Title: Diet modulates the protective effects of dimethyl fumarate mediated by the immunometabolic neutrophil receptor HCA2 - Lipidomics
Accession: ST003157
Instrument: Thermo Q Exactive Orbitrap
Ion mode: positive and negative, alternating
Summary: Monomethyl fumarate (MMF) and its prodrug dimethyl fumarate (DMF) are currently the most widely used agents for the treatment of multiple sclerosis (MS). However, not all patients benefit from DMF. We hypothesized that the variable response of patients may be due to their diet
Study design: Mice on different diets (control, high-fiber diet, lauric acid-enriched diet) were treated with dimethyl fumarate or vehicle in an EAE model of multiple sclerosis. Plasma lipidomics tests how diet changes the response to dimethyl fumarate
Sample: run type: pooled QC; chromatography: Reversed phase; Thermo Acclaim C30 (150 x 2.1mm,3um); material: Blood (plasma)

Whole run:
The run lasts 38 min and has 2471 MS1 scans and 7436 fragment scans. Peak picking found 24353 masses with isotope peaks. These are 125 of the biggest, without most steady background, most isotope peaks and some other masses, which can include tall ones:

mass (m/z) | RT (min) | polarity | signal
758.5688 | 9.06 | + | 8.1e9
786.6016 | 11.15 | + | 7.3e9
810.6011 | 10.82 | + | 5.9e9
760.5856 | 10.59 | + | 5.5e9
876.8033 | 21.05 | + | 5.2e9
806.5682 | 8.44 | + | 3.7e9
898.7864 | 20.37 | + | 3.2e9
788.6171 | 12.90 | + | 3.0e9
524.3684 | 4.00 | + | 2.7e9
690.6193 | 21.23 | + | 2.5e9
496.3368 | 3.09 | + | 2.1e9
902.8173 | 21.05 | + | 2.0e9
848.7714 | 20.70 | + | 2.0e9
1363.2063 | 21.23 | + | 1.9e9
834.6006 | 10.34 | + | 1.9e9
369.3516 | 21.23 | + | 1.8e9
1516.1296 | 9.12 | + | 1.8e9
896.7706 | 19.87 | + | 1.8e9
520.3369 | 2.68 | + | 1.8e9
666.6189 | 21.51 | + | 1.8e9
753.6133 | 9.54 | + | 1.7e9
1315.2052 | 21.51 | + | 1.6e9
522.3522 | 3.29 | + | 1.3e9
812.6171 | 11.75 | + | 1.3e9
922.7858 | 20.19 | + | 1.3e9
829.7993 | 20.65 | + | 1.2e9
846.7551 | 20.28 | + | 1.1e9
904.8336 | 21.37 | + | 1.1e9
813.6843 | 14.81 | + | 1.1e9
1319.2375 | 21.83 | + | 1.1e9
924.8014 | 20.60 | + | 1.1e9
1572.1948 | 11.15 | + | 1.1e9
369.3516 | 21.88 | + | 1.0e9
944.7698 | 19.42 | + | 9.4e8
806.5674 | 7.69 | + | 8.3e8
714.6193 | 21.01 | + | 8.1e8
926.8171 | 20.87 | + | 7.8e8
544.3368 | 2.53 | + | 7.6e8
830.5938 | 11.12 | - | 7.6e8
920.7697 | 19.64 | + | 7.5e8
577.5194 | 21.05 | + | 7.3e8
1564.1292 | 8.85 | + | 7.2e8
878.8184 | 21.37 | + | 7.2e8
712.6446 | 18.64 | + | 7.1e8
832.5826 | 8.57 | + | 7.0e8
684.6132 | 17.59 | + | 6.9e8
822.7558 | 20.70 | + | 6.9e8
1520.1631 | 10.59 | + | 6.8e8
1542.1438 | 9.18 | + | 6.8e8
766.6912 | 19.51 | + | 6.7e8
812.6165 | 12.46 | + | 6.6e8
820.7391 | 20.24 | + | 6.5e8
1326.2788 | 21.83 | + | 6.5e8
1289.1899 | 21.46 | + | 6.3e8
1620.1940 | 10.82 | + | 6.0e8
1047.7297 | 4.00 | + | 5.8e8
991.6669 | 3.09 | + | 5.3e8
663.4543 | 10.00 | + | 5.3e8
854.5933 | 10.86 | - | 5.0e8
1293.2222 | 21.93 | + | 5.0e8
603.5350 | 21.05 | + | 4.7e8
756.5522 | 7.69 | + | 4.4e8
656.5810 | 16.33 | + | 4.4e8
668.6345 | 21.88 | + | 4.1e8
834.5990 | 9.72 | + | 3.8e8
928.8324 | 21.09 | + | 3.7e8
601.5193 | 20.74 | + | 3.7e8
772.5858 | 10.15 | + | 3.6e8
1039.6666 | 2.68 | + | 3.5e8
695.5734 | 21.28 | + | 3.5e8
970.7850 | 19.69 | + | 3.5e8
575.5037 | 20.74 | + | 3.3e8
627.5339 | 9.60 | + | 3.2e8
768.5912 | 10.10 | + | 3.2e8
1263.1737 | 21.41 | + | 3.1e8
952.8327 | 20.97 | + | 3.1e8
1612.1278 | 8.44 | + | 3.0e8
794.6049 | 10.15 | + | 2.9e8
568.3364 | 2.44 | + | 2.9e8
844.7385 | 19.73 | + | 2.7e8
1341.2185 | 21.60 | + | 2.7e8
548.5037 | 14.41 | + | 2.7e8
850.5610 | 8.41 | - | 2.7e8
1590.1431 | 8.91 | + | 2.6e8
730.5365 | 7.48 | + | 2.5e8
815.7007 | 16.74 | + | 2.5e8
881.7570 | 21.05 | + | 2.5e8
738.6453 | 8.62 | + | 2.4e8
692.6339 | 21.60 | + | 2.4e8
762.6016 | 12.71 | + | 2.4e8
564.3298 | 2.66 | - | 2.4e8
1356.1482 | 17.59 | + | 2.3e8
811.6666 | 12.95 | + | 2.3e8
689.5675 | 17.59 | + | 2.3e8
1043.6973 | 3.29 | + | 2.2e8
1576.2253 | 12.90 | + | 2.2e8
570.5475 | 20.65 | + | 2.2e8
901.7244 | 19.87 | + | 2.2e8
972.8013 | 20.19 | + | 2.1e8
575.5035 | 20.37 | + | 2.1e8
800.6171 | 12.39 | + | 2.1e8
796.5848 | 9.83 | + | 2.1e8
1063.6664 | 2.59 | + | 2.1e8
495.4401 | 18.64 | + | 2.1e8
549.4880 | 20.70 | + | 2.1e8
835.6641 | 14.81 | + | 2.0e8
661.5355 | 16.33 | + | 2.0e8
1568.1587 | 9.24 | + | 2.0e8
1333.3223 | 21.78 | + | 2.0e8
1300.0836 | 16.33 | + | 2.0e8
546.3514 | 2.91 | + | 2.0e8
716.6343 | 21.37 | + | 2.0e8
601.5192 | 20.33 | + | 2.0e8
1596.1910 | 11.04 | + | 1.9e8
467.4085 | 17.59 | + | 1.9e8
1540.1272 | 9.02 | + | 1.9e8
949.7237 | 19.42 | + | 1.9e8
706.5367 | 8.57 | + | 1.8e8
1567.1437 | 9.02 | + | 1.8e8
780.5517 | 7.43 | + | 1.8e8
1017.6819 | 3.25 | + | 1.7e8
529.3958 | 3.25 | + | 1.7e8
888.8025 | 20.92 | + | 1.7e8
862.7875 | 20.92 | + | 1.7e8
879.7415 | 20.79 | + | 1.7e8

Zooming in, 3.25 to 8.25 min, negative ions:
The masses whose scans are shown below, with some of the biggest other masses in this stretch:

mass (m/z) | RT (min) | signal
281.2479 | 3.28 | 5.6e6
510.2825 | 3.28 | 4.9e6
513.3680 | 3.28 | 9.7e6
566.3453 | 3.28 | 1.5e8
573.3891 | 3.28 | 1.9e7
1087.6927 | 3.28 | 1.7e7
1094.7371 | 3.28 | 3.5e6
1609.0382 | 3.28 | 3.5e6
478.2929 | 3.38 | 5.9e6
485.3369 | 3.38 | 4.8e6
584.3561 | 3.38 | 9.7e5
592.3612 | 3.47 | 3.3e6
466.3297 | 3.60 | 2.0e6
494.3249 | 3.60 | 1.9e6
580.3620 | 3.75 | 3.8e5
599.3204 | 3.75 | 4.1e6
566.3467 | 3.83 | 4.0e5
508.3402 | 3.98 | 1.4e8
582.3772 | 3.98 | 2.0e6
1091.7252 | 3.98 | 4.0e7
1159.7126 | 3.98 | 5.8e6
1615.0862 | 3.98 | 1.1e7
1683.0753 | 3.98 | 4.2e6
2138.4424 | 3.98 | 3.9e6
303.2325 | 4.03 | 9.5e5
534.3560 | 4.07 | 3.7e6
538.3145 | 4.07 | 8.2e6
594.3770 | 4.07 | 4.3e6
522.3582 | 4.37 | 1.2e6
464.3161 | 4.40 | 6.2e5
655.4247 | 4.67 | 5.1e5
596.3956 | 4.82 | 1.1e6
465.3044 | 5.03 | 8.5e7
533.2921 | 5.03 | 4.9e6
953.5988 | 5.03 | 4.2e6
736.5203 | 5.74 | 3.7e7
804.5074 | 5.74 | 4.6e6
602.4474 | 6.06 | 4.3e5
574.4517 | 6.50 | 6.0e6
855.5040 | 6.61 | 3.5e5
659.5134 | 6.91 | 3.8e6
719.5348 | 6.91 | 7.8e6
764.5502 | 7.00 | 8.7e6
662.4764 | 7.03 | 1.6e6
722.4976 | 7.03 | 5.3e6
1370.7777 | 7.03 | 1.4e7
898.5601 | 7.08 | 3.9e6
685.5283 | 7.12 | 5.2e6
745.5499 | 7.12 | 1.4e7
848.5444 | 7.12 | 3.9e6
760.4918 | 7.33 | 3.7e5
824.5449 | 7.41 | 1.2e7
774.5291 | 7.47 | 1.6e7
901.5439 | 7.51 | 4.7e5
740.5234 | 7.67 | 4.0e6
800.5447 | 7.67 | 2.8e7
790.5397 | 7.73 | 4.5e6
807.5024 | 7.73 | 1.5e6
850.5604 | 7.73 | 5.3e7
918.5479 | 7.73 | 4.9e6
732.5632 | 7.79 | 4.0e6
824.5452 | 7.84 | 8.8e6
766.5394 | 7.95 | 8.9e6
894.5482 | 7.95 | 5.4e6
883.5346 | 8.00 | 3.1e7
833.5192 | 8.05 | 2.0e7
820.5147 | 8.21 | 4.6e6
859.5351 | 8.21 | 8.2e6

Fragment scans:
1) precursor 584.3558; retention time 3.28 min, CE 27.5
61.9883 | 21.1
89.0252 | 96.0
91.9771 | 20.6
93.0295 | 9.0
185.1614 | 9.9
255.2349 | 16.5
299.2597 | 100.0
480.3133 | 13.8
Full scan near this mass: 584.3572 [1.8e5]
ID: The ion is C27H55NO10P-. (p = 0.97).
Annotated peaks: 89.0252 C3H5O3-; 255.2349 C16H31O2-; 299.2597 C18H35O3-; 480.3133 C23H47NO7P-

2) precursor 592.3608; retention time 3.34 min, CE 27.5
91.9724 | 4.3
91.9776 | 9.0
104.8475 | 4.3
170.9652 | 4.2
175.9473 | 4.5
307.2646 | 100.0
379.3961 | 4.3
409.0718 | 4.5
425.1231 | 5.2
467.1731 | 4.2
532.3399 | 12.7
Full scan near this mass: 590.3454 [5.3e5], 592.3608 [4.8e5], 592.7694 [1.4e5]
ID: lysophosphatidylcholine; LPC 20:2; C28H54NO7P; [M+HCOO]-.
Annotated peaks: 307.2646 C20H35O2-; 379.3961 C26H51O-; 532.3399 C27H51NO7P- loss of C2H4O2

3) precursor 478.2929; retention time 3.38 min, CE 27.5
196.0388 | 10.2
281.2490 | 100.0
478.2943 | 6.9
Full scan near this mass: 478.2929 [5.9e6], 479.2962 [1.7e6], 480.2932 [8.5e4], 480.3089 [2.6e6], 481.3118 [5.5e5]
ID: lysophosphatidylethanolamine; LPE 18:1; C23H46NO7P; [M-H]-.
Annotated peaks: 196.0388 C5H11NO5P-; 281.2490 C18H33O2-; 478.2943 precursor

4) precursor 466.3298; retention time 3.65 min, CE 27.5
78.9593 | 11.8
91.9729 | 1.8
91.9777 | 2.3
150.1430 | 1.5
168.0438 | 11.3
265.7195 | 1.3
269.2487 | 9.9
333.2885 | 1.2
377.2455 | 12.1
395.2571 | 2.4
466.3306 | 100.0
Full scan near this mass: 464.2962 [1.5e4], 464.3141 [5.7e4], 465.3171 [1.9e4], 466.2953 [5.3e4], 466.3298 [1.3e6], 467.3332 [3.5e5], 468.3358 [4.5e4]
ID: The ion is C23H49NO6P-. (p = 0.94).
Annotated peaks: 78.9593 O3P-; 168.0438 C4H11NO4P-; 269.2487 C17H33O2-; 377.2455 C19H38O5P- loss of C4H11NO; 395.2571 C19H40O6P- loss of C4H9N; 466.3306 precursor

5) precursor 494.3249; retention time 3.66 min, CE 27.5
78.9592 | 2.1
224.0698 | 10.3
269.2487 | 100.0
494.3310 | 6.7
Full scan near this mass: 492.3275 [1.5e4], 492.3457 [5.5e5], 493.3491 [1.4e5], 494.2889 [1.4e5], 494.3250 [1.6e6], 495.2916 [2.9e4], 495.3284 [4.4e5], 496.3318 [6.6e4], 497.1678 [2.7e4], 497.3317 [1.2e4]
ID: The ion is C24H49NO7P-. (p = 0.97). Likely class: Glycerophospholipids.
Annotated peaks: 224.0698 C7H15NO5P-; 269.2487 C17H33O2-; 494.3310 precursor

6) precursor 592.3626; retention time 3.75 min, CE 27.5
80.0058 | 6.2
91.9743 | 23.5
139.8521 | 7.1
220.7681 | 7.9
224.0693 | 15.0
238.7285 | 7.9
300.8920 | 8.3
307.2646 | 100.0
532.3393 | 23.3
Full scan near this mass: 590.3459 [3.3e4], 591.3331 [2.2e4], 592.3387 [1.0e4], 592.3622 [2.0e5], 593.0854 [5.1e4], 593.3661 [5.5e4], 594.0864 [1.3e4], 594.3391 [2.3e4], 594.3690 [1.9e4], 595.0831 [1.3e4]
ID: Fragments are those of a lysophosphatidylcholine. Mass fits LPC 20:2, C28H54NO7P, as [M+HCOO]-.
Annotated peaks: 224.0693 C7H15NO5P-; 307.2646 C20H35O2-; 532.3393 C27H51NO7P- loss of C2H4O2

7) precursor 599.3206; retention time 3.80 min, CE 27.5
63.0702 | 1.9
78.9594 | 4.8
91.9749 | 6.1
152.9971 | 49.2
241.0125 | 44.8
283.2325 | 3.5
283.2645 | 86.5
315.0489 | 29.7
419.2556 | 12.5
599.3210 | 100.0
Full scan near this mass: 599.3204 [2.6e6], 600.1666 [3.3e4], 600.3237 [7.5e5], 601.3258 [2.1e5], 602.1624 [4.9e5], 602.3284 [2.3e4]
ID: Lipid: LPI 18:0 (C27H53O12P, [M-H]-). The spectrum gives chain length, not branching or attachment site.
Annotated peaks: 78.9594 O3P-; 152.9971 C3H6O5P-; 241.0125 C6H10O8P-; 283.2645 C18H35O2-; 315.0489 C9H16O10P-; 419.2556 C21H40O6P-; 599.3210 precursor

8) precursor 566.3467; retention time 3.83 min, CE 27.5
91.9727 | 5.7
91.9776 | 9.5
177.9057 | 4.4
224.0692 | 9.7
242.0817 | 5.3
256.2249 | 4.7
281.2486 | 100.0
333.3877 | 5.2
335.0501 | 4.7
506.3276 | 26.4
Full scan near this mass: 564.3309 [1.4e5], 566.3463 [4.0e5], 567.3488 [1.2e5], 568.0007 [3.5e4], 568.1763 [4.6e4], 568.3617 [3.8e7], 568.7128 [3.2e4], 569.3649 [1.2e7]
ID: Fragments are those of a lysophosphatidylcholine. Mass fits LPC 18:1, C26H52NO7P, as [M+HCOO]-.
Annotated peaks: 224.0692 C7H15NO5P-; 281.2486 C18H33O2-; 506.3276 C25H49NO7P- loss of C2H4O2

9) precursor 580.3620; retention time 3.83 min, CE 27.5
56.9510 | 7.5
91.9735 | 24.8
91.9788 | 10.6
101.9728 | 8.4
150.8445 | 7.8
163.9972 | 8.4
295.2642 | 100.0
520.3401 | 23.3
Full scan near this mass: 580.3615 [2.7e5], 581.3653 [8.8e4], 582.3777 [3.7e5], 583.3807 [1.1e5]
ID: Fragments are those of a lysophosphatidylcholine. Mass fits LPC 19:1, C27H54NO7P, as [M+HCOO]-. The chain is known only by its carbons and double bonds.
Annotated peaks: 295.2642 C19H35O2-; 520.3401 C26H51NO7P- loss of C2H4O2

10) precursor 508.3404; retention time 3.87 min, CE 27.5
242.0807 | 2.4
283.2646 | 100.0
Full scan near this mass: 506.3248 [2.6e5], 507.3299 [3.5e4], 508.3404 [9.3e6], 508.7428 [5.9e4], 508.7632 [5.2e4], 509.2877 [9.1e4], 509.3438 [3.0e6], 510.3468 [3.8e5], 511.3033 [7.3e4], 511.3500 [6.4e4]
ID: Ion C25H51NO7P-, likely [M-H]- of C25H52NO7P; structure open. (p = 0.98). Likely class: Glycerophospholipids.
Ranked candidates for C25H52NO7P [M-H]-: CCCCCCCCCCCCCCCCCC(=O)OCC(O)COP(=O)(O)OCCN(C)C 0.47; other 0.53
Annotated peaks: 283.2646 C18H35O2-

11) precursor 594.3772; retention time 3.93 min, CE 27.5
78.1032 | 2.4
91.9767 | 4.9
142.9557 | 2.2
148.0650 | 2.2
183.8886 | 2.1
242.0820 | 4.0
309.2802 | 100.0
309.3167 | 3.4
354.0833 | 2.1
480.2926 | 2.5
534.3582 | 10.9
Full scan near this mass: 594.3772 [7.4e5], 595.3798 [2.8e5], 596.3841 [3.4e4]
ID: lysophosphatidylcholine; LPC 20:1; C28H56NO7P; [M+HCOO]-.
Annotated peaks: 309.2802 C20H37O2-; 534.3582 C27H53NO7P- loss of C2H4O2

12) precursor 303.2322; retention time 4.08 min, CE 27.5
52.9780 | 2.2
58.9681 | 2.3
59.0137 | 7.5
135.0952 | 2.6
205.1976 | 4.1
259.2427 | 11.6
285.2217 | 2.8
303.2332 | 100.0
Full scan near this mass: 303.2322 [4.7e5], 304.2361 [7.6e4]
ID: Ion C20H31O2-, likely [M-H]- of C20H32O2; structure open. (p = 0.95). Likely class: Fatty Acyls.
Annotated peaks: 59.0137 C2H3O2-; 205.1976 C15H25- loss of C5H6O2; 259.2427 C19H31- loss of CO2; 285.2217 C20H29O- loss of H2O; 303.2332 precursor

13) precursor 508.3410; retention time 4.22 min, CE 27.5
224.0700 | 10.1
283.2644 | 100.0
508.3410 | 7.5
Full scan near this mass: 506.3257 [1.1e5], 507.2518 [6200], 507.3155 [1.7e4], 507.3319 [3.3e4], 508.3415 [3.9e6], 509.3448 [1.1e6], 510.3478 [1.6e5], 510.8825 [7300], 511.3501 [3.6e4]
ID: The ion is C25H51NO7P-. (p = 1.00). Likely class: Glycerophospholipids.
Annotated peaks: 224.0700 C7H15NO5P-; 283.2644 C18H35O2-; 508.3410 precursor

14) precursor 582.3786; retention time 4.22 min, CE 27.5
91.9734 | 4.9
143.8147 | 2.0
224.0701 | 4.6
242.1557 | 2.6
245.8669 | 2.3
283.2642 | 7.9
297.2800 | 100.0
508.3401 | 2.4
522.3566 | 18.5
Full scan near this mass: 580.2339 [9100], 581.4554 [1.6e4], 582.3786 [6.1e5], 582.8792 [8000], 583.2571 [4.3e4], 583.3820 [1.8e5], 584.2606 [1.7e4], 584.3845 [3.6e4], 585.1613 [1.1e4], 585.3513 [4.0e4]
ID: [M+HCOO]- of LPC 19:0, C27H56NO7P (rule-based lipid annotation).
Annotated peaks: 224.0701 C7H15NO5P-; 283.2642 C18H35O2-; 297.2800 C19H37O2-; 522.3566 C26H53NO7P- loss of C2H4O2

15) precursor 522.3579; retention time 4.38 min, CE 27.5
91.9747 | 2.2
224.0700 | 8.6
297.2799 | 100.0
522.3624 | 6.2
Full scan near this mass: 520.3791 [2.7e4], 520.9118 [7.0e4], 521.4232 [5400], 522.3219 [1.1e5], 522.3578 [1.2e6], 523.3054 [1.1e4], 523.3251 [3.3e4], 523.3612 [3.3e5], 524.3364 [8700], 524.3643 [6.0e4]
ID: Ion C26H53NO7P-, likely [M-H]- of C26H54NO7P; structure open. (p = 0.99).
Annotated peaks: 224.0700 C7H15NO5P-; 297.2799 C19H37O2-; 522.3624 precursor

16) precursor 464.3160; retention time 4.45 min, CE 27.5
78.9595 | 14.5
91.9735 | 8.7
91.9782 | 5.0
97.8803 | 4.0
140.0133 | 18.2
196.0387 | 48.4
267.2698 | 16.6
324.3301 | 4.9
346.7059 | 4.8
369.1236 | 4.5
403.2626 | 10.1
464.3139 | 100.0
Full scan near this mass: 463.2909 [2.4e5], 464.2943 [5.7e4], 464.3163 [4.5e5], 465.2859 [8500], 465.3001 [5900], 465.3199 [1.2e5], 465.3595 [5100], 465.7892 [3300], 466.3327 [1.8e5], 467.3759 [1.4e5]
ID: The ion is C23H47NO6P-. (p = 1.00).
Annotated peaks: 78.9595 O3P-; 140.0133 C2H7NO4P-; 196.0387 C5H11NO5P-; 267.2698 C18H35O-; 324.3301 C21H42NO-; 403.2626 C21H40O5P- loss of C2H7NO; 464.3139 precursor

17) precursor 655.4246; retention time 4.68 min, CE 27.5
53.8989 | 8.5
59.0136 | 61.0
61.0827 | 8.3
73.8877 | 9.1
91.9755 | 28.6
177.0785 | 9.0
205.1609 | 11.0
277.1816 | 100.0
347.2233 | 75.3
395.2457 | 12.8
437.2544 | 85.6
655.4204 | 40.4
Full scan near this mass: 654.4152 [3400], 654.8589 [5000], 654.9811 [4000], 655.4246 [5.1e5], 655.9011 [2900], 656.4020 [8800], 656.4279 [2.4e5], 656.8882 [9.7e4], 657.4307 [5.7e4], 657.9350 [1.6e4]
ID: Ion C39H59O8-, likely [M-H]- of C39H60O8; structure open. (p = 0.96). Likely class: Benzene and substituted derivatives.
Ranked candidates for C39H60O8 [M-H]-: CC(C)(C)c1cc(CCC(=O)OCC(CO)(CO)COC(=O)CCc2cc(C(C)(C)C)c(O)c(C(C)(C)C)c2)cc(C(C)(C)C)c1O 0.55; other 0.45
Annotated peaks: 59.0136 C2H3O2-; 177.0785 C7H13O5-; 205.1609 C14H21O-; 277.1816 C17H25O3-; 347.2233 C21H31O4-; 395.2457 C22H35O6-; 437.2544 C24H37O7-; 655.4204 precursor

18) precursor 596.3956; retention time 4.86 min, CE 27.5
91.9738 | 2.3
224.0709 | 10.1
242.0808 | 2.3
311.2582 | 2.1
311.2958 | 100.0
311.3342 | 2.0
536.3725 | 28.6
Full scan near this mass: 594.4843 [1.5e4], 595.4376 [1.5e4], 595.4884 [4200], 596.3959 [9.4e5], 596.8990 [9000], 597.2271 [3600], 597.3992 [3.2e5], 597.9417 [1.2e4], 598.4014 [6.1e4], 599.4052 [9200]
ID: [M+HCOO]- of LPC 20:0, C28H58NO7P (rule-based lipid annotation).
Annotated peaks: 224.0709 C7H15NO5P-; 311.2958 C20H39O2-; 536.3725 C27H55NO7P- loss of C2H4O2

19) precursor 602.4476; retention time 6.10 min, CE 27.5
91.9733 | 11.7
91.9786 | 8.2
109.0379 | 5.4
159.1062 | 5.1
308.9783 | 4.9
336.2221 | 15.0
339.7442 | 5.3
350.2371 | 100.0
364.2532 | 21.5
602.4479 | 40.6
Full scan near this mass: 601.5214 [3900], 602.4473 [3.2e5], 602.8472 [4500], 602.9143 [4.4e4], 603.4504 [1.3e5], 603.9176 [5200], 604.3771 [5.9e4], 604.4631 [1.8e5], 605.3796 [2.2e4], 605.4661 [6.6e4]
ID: Ion C33H64NO6S-, likely [M-H]- of C33H65NO6S; structure open. (p = 0.91). Likely class: Fatty Acyls.
Annotated peaks: 336.2221 C16H34NO4S-; 350.2371 C17H36NO4S-; 364.2532 C18H38NO4S-; 602.4479 precursor

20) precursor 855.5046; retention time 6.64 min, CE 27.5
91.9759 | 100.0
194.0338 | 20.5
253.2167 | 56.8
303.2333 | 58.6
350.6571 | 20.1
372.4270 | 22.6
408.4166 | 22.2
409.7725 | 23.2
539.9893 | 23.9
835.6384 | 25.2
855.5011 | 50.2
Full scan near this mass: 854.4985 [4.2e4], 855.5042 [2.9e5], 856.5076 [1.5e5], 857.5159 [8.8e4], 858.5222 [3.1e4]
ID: Probably PI 36:5, C45H77O13P, as [M-H]-. (p = 0.72).
Annotated peaks: 253.2167 C16H29O2-; 303.2333 C20H31O2-; 855.5011 precursor

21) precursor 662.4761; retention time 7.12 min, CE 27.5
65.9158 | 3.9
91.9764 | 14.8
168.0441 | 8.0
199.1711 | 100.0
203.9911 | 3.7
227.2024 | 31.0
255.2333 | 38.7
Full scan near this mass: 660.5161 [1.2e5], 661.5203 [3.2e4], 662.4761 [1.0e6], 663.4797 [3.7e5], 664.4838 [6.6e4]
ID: The ion is C35H69NO8P-. (p = 0.99).
Annotated peaks: 168.0441 C4H11NO4P-; 199.1711 C12H23O2-; 227.2024 C14H27O2-; 255.2333 C16H31O2-

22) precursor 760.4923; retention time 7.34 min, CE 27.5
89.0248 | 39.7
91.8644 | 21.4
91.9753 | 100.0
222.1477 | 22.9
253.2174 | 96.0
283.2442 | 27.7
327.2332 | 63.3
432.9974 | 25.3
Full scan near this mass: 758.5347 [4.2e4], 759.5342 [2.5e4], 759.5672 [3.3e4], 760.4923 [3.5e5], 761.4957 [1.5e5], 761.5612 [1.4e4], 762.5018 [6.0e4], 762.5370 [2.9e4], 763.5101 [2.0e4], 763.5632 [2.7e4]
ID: Lipid PE 38:7 (C43H72NO8P, [M-H]-); chains and positions are not fixed. (p = 0.98).
Annotated peaks: 89.0248 C3H5O3-; 253.2174 C16H29O2-; 283.2442 C21H31-

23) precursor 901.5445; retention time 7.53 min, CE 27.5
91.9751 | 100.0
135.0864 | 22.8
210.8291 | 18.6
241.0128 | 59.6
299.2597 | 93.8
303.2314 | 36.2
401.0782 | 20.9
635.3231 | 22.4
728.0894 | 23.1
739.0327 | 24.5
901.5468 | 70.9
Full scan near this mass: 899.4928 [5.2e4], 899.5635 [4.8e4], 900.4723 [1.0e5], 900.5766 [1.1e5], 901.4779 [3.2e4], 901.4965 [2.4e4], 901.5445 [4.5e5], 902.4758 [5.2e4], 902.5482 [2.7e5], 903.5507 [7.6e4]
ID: Ion formula probably C47H82O14P-. (p = 0.59).
Annotated peaks: 241.0128 C6H10O8P-; 299.2597 C18H35O3-; 635.3231 C30H52O12P-; 901.5468 precursor

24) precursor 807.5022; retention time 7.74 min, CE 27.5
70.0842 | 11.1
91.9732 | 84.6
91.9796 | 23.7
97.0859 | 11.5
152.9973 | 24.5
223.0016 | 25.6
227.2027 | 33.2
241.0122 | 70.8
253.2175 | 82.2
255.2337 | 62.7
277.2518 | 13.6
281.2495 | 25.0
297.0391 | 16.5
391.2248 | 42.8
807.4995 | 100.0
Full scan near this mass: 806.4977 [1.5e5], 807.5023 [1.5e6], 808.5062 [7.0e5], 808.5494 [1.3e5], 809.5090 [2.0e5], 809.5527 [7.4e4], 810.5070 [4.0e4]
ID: Lipid: PI 32:1 (C41H77O13P, [M-H]-).
Annotated peaks: 152.9973 C3H6O5P-; 223.0016 C6H8O7P-; 227.2027 C14H27O2-; 241.0122 C6H10O8P-; 253.2175 C16H29O2-; 255.2337 C16H31O2-; 281.2495 C18H33O2-; 297.0391 C9H14O9P-; 391.2248 C19H36O6P-; 807.4995 precursor

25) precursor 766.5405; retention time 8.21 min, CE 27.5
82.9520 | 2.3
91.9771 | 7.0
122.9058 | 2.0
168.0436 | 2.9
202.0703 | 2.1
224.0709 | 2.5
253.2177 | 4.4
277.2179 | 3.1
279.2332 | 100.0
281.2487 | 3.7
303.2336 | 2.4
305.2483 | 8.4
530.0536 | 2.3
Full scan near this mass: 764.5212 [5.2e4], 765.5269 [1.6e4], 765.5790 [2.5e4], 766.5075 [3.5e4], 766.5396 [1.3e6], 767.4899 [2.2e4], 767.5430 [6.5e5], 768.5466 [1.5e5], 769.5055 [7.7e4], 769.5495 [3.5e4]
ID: Ion C43H77NO8P-, likely [M-H]- of C43H78NO8P; structure open. (p = 0.97).
Annotated peaks: 253.2177 C16H29O2-; 279.2332 C18H31O2-; 305.2483 C20H33O2-

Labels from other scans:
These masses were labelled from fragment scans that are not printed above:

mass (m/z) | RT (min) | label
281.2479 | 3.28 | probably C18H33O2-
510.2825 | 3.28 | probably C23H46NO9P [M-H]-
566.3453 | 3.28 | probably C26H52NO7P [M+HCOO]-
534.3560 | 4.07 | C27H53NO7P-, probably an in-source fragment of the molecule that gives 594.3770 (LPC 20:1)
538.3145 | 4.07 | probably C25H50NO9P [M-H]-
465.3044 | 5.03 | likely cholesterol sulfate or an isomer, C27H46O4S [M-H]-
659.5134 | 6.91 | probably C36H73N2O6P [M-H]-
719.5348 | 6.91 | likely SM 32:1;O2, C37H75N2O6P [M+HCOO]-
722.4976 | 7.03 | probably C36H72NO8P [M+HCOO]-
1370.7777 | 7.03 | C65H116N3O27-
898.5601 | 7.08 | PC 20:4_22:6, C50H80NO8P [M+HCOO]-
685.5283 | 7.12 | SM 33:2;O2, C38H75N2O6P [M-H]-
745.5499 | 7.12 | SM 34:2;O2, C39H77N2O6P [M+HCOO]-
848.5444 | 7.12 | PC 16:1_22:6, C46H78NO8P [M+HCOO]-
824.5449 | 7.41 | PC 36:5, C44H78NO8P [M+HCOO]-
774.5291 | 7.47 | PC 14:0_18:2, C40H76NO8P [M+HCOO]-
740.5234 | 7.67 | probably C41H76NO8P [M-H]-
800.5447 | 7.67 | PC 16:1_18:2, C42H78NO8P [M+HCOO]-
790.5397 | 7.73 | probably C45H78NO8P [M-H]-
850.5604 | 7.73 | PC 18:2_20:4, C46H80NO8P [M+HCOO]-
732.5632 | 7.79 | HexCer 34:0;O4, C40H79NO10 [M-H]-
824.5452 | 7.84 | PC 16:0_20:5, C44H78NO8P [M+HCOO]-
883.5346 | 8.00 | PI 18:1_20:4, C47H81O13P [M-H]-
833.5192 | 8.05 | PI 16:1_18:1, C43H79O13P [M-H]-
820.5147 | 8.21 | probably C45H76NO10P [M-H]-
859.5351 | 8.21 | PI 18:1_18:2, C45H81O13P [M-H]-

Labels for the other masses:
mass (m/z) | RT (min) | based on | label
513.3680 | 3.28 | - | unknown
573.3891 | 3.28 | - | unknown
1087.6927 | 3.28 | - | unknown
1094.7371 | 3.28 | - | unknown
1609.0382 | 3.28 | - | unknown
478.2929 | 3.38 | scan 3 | LPE 18:1, C23H46NO7P [M-H]-
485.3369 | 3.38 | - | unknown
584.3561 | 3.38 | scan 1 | C27H55NO10P-
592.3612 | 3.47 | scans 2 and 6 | LPC 20:2, C28H54NO7P [M+HCOO]-
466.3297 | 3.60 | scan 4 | C23H49NO6P-
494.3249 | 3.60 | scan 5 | C24H49NO7P-
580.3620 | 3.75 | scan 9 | LPC 19:1, C27H54NO7P [M+HCOO]-
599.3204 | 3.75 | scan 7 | LPI 18:0, C27H53O12P [M-H]-
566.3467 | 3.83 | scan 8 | LPC 18:1, C26H52NO7P [M+HCOO]-
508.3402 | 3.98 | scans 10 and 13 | probably C25H52NO7P [M-H]-
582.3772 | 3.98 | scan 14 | LPC 19:0, C27H56NO7P [M+HCOO]-
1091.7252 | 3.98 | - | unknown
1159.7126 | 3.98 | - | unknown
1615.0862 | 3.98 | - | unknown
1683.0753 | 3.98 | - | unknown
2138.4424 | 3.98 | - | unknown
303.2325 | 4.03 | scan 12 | probably C20H32O2 [M-H]-
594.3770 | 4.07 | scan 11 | LPC 20:1, C28H56NO7P [M+HCOO]-
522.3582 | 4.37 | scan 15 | probably C26H54NO7P [M-H]-
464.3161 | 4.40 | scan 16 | C23H47NO6P-
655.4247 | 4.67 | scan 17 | probably C39H60O8 [M-H]-
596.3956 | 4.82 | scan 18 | LPC 20:0, C28H58NO7P [M+HCOO]-
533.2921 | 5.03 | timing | probably [M-H+HCOONa]- of the molecule that gives 465.3044 (likely cholesterol sulfate or an isomer)
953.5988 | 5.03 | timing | probably [2M+Na-2H]- of the molecule that gives 465.3044 (likely cholesterol sulfate or an isomer)
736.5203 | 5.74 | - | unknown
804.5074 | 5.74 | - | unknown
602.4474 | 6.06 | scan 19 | probably C33H65NO6S [M-H]-
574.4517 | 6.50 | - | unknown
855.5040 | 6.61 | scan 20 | likely PI 36:5, C45H77O13P [M-H]-
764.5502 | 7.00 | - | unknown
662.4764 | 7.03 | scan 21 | C35H69NO8P-
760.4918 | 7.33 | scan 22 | PE 38:7, C43H72NO8P [M-H]-
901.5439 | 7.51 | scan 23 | tentatively C47H82O14P-
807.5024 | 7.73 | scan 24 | PI 32:1, C41H77O13P [M-H]-
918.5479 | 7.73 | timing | probably [M+HCOO+HCOONa]- of the molecule that gives 850.5604 (PC 18:2_20:4)
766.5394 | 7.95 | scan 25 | probably C43H78NO8P [M-H]-
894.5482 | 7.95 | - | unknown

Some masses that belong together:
- At 4.07 min, 2 masses probably come from one molecule, LPC 20:1 (C28H56NO7P): 594.3770 [M+HCOO]- and 534.3560 fragment.
- At 5.03 min, 3 masses probably come from one molecule, likely cholesterol sulfate or an isomer (C27H46O4S): 465.3044 [M-H]-, 533.2921 [M-H+HCOONa]- and 953.5988 [2M+Na-2H]-.
- At 7.73 min, 2 masses probably come from one molecule, PC 18:2_20:4 (C46H80NO8P): 850.5604 [M+HCOO]- and 918.5479 [M+HCOO+HCOONa]-.